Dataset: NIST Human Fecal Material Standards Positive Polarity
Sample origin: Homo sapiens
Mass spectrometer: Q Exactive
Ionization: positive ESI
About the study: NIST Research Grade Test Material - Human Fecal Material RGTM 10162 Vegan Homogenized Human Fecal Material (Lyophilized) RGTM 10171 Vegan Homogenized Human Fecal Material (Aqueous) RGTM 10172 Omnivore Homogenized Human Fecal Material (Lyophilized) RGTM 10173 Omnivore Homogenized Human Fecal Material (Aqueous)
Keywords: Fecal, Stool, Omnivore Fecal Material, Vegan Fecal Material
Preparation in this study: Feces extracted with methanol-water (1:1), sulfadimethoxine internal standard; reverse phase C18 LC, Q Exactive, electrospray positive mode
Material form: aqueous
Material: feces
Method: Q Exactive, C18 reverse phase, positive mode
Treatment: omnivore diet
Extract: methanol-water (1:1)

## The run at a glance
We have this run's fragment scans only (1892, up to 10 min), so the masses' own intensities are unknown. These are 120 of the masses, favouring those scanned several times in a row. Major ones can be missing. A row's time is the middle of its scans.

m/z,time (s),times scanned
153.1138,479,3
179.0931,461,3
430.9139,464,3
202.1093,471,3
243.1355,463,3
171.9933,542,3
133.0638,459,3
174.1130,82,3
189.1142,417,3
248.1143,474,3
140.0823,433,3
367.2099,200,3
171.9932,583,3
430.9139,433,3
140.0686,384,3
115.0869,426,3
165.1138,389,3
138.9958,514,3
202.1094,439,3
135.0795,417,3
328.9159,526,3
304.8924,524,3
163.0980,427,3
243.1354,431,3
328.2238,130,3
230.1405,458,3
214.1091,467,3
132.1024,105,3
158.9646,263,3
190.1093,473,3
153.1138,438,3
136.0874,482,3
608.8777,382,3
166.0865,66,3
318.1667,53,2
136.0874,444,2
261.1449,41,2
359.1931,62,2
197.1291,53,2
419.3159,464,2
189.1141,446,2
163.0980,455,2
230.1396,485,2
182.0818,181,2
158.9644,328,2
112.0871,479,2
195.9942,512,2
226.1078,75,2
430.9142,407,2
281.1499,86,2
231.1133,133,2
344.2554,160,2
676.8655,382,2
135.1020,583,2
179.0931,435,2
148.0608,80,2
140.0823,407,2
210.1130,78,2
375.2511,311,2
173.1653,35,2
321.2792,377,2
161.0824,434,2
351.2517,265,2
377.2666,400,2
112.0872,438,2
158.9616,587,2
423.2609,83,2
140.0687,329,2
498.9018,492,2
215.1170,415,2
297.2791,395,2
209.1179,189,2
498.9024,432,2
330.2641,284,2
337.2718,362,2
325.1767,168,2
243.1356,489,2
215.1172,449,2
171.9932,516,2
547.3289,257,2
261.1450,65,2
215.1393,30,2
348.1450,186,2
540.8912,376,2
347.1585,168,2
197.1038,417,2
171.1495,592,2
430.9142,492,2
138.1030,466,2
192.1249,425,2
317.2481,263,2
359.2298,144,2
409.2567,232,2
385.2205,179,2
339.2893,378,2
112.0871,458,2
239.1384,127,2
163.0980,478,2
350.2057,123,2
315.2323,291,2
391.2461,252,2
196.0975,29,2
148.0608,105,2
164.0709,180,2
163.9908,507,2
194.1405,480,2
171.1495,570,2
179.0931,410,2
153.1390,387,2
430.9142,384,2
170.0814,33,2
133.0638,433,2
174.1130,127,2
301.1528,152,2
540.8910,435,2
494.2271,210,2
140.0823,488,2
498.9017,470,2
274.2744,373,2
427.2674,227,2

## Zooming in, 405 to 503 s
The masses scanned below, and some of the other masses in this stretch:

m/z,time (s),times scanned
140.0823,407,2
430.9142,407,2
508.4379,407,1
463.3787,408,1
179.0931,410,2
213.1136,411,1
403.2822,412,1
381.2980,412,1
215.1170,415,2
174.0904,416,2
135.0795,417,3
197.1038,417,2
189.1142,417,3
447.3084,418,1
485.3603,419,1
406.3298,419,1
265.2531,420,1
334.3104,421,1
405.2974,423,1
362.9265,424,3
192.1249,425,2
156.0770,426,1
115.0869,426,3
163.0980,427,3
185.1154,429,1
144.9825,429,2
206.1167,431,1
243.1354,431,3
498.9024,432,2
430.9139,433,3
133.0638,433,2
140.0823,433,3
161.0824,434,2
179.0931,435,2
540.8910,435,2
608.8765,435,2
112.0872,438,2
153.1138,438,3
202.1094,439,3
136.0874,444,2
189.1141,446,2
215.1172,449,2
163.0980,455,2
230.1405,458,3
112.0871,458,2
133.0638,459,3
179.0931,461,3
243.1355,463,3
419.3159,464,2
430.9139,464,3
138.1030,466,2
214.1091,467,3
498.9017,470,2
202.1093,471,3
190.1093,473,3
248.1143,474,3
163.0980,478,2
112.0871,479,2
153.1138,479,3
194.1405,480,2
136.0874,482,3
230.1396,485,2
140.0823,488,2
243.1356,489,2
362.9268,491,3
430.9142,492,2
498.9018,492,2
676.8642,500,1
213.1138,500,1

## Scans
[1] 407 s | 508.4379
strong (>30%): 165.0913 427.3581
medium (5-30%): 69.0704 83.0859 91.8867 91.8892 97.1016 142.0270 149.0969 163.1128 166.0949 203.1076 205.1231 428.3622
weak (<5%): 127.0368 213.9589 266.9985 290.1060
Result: Ion C31H58NO4+, likely [M+NH4]+ of C31H54O4; structure open. Class: Prenol lipids.
Peaks: 69.0704 = C5H9+; 83.0859 = C6H11+; 97.1016 = C7H13+; 149.0969 = C10H13O+; 163.1128 = C11H15O+; 165.0913 = C10H13O2+; 203.1076 = C13H15O2+; 205.1231 = C13H17O2+; 427.3581 = C29H47O2+

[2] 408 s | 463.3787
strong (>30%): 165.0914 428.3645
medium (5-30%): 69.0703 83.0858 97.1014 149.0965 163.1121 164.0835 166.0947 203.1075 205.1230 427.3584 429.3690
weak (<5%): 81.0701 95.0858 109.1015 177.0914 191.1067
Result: [M+H]+ of C29H50O4; a weak lead is Cc1c(C)c2c(c(C)c1O)CCC(C)(CCCC(C)CCCC(C)(O)CCCC(C)(C)O)O2 or something close to it. Class: Prenol lipids.
Peaks: 69.0703 = C5H9+; 81.0701 = C6H9+; 83.0858 = C6H11+; 95.0858 = C7H11+; 97.1014 = C7H13+; 109.1015 = C8H13+; 149.0965 = C10H13O+; 163.1121 = C11H15O+; 164.0835 = C10H12O2+•; 165.0914 = C10H13O2+; 177.0914 = C11H13O2+; 191.1067 = C12H15O2+; 203.1075 = C13H15O2+; 205.1230 = C13H17O2+; 427.3584 = C29H47O2+ loss of 2 H2O; 428.3645 = C29H48O2+•
Structure candidates for C29H50O4 [M+H]+, most likely first: 0.14 Cc1c(C)c2c(c(C)c1O)CCC(C)(CCCC(C)CCCC(C)(O)CCCC(C)(C)O)O2; 0.05 Cc1c(C)c2c(c(C)c1O)CCC(C)(CCCC(C)CC(O)CC(C)CCCC(C)(C)O)O2; 0.81 other

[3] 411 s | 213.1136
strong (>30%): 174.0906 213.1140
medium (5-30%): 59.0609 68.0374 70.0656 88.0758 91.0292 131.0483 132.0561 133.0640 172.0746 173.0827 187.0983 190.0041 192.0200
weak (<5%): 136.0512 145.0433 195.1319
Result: Ion formula probably C12H13N4+.
Peaks: 59.0609 = C2H7N2+; 70.0656 = C4H8N+; 91.0292 = C5H3N2+; 131.0483 = C7H5N3+•; 132.0561 = C7H6N3+ loss of C5H7N; 133.0640 = C7H7N3+•; 172.0746 = C9H8N4+•; 173.0827 = C9H9N4+ loss of C3H4; 174.0906 = C9H10N4+•; 187.0983 = C10H11N4+ loss of C2H2; 213.1140 = precursor

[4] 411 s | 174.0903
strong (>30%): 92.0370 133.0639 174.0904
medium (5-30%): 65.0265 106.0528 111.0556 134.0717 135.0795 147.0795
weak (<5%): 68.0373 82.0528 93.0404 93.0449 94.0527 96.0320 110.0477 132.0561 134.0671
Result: Mass differences fit HCN to 147.0795. Small ions: 134.0717 C7H8N3+, 132.0561 C7H6N3+. Formula: undetermined. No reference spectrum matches.

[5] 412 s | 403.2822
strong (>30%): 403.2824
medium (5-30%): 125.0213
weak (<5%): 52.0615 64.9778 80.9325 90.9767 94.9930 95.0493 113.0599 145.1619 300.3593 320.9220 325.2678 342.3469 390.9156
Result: Ion formula probably C23H40NaO4+. Another ion of the same compound would help confirm this.
Peaks: 95.0493 = C6H7O+; 113.0599 = C6H9O2+; 125.0213 = C4H6NaO3+; 403.2824 = precursor

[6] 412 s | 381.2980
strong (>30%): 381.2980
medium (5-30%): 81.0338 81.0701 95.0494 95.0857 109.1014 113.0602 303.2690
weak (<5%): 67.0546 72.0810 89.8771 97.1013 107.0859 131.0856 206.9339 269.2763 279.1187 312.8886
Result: Small ions: 131.0856 C10H11+, 113.0602 C6H9O2+, 109.1014 C8H13+, 107.0859 C8H11+, 97.1013 C7H13+, 95.0857 C7H11+, 95.0494 C6H7O+, 81.0701 C6H9+, 81.0338 C5H5O+, 72.0810 C4H10N+, 67.0546 C5H7+. Formula: undetermined. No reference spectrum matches.

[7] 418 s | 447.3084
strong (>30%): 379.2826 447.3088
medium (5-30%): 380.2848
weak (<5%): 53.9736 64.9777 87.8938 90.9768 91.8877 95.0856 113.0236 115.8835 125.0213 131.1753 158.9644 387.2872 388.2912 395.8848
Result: Ion C25H44NaO5+, likely [M+Na]+ of C25H44O5; structure open. Another ion of the same compound would help confirm this.
Peaks: 95.0856 = C7H11+; 113.0236 = C5H5O3+; 125.0213 = C4H6NaO3+; 379.2826 = C21H40NaO4+ loss of C4H4O; 387.2872 = C23H40NaO3+ loss of C2H4O2; 447.3088 = precursor

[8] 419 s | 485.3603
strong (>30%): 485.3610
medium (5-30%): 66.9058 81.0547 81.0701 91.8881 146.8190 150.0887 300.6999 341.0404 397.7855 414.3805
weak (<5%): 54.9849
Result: Ion formula probably C29H50NaO4+. Another ion of the same compound would help confirm this.

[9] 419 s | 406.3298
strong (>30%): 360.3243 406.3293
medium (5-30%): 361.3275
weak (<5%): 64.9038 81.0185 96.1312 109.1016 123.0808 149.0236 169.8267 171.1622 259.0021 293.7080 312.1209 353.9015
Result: Composition C23H45NNaO3+; not identified further. A better scan would help confirm this.
Peaks: 360.3243 = C22H43NNaO+ loss of CH2O2; 406.3293 = precursor
Structure candidates for C23H45NO3 [M+Na]+, most likely first: 0.18 Serinolamide A, CCCCCCCCCCCCCC=CCCC(=O)N(C)C(CO)COC; 0.04 11-(dodecanoylamino)undecanoic acid, CCCCCCCCCCCC(=O)NCCCCCCCCCCC(=O)O; 0.78 other

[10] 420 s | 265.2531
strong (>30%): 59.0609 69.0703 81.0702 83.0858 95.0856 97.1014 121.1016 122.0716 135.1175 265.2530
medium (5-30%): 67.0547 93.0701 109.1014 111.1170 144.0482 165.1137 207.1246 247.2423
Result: Composition C18H33O+; not identified further. Class: Fatty Acyls.
Peaks: 67.0547 = C5H7+; 69.0703 = C5H9+; 81.0702 = C6H9+; 83.0858 = C6H11+; 93.0701 = C7H9+; 95.0856 = C7H11+; 97.1014 = C7H13+; 109.1014 = C8H13+; 111.1170 = C8H15+; 121.1016 = C9H13+; 135.1175 = C10H15+; 247.2423 = C18H31+ loss of H2O; 265.2530 = precursor

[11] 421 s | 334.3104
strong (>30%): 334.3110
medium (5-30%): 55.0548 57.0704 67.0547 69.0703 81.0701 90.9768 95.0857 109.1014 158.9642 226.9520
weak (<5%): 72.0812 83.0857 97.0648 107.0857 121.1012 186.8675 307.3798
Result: Composition C22H40NO+; not identified further.
Peaks: 55.0548 = C4H7+; 57.0704 = C4H9+; 67.0547 = C5H7+; 69.0703 = C5H9+; 72.0812 = C4H10N+; 81.0701 = C6H9+; 83.0857 = C6H11+; 95.0857 = C7H11+; 97.0648 = C6H9O+; 107.0857 = C8H11+; 109.1014 = C8H13+; 121.1012 = C9H13+; 334.3110 = precursor

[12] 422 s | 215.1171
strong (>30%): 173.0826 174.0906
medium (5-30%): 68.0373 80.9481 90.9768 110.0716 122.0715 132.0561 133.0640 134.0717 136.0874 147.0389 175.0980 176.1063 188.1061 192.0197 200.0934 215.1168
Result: Mass differences fit HCN to 188.1061. Small ions: 173.0826 C9H9N4+. Formula: undetermined. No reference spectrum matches.

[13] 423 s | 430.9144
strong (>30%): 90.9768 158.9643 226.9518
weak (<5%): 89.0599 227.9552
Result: Likely salt cluster ion.

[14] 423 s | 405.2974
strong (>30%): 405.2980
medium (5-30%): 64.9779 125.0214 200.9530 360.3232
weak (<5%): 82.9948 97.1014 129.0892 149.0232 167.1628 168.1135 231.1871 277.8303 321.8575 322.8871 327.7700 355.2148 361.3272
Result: Small ions: 168.1135 C8H14N3O+, 97.1014 C7H13+. Formula: undetermined. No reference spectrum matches.

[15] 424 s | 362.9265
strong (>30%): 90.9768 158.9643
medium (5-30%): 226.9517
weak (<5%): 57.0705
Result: Likely salt cluster ion.

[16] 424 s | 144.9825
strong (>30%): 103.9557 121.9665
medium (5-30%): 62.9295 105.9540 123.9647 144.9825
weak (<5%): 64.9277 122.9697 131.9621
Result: Likely inorganic or metal-containing ion.

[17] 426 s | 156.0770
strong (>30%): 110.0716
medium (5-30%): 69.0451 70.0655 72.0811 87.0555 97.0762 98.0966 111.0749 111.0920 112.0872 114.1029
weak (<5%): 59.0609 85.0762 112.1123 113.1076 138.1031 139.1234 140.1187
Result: [M+H]+ of C6H9N3O2; best candidate, uncertain: histidine, NC(Cc1c[nH]cn1)C(=O)O.
Peaks: 69.0451 = C3H5N2+ loss of C3H5NO2; 70.0655 = C4H8N+ loss of C2H2N2O2; 72.0811 = C4H10N+ loss of C2N2O2; 87.0555 = C3H7N2O+ loss of C3H3NO; 97.0762 = C5H9N2+ loss of CHNO2; 110.0716 = C5H8N3+ loss of CH2O2; 112.0872 = C5H10N3+ loss of CO2
Structure candidates for C6H9N3O2 [M+H]+, most likely first: 0.63 histidine, NC(Cc1c[nH]cn1)C(=O)O; 0.37 other

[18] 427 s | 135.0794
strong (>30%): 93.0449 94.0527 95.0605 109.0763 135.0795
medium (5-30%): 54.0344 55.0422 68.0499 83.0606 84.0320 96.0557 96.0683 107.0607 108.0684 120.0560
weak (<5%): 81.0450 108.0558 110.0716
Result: Mass differences fit HCN to 108.0684. Small ions: 120.0560 C6H6N3+, 107.0607 C6H7N2+, 96.0557 C4H6N3+, 95.0605 C5H7N2+, 93.0449 C5H5N2+, 68.0499 C4H6N+. Formula: undetermined. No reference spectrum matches.

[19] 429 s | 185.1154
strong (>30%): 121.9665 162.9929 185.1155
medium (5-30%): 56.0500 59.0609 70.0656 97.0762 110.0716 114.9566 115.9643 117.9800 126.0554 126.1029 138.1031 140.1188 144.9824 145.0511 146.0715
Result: Small ions: 140.1188 C7H14N3+, 138.1031 C7H12N3+, 126.1029 C6H12N3+, 126.0554 C6H8NO2+, 110.0716 C5H8N3+. Often a marker: 110.0716 (histidine immonium); isomers are possible. Formula: undetermined. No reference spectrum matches.

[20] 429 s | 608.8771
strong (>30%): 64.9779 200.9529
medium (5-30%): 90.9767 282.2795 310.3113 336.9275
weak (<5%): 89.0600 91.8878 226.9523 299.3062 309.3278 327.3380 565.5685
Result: Likely inorganic or metal-containing ion.

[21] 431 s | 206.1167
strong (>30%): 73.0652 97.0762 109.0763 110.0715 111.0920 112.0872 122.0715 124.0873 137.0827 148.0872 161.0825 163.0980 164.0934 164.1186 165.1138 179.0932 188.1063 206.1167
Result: Mass differences fit H2O to 188.1063. Small ions: 165.1138 C8H13N4+, 164.1186 C9H14N3+, 164.0934 C7H10N5+, 163.0980 C8H11N4+, 161.0825 C8H9N4+, 148.0872 C8H10N3+, 137.0827 C6H9N4+, 112.0872 C5H10N3+, 111.0920 C6H11N2+, 97.0762 C5H9N2+, 73.0652 C4H9O+. Formula: undetermined. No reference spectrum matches.

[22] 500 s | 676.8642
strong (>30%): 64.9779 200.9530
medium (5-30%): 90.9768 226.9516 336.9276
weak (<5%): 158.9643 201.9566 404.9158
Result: Likely inorganic or metal-containing ion.

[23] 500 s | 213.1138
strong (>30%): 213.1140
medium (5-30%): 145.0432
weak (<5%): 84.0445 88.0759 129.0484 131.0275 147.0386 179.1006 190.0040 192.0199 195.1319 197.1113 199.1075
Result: Ion formula probably C12H13N4+. Another ion of the same compound would help confirm this.

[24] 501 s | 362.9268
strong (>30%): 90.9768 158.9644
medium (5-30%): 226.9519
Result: Likely salt cluster ion.

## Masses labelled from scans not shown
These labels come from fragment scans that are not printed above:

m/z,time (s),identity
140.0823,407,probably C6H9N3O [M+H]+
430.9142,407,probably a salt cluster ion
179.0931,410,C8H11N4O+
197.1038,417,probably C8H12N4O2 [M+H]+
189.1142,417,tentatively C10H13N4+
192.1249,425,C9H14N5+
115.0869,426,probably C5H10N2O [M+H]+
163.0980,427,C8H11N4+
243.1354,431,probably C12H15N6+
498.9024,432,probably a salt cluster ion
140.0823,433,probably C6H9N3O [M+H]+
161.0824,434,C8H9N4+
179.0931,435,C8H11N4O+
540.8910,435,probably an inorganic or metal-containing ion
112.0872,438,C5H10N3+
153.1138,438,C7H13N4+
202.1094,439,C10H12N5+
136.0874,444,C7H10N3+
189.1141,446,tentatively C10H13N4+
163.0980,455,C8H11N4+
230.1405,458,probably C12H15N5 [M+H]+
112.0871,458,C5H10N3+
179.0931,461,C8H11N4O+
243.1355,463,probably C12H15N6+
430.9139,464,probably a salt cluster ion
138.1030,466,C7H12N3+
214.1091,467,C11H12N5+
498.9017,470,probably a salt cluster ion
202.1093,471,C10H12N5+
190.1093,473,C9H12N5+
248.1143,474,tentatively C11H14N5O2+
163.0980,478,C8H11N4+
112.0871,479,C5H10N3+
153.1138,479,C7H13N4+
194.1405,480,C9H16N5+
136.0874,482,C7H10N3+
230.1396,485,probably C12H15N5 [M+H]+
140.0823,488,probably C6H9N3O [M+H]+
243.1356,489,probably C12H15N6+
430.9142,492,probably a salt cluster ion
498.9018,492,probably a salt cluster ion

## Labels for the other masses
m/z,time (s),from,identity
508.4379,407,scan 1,probably C31H54O4 [M+NH4]+
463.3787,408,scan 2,"tentatively Cc1c(C)c2c(c(C)c1O)CCC(C)(CCCC(C)CCCC(C)(O)CCCC(C)(C)O)O2 or an isomer, C29H50O4 [M+H]+"
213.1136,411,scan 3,tentatively C12H13N4+
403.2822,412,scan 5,tentatively C23H40NaO4+
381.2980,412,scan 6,unlabelled
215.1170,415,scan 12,unlabelled
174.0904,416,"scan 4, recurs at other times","unlabelled (perhaps background, or a peak's tail)"
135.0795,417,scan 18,unlabelled
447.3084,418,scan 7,probably C25H44O5 [M+Na]+
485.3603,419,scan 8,tentatively C29H50NaO4+
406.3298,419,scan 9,probably C23H45NNaO3+
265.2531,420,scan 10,C18H33O+
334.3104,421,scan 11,C22H40NO+
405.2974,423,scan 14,unlabelled
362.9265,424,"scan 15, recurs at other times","probably a salt cluster ion (perhaps background, or a peak's tail)"
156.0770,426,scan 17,"tentatively histidine, C6H9N3O2 [M+H]+"
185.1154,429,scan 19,unlabelled
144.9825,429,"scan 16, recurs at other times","probably an inorganic or metal-containing ion (perhaps background, or a peak's tail)"
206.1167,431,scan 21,unlabelled
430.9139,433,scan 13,probably a salt cluster ion
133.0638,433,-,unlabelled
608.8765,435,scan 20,probably an inorganic or metal-containing ion
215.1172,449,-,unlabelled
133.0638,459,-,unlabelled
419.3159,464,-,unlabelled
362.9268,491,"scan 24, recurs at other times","probably a salt cluster ion (perhaps background, or a peak's tail)"
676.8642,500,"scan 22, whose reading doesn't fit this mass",unlabelled
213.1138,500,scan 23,tentatively C12H13N4+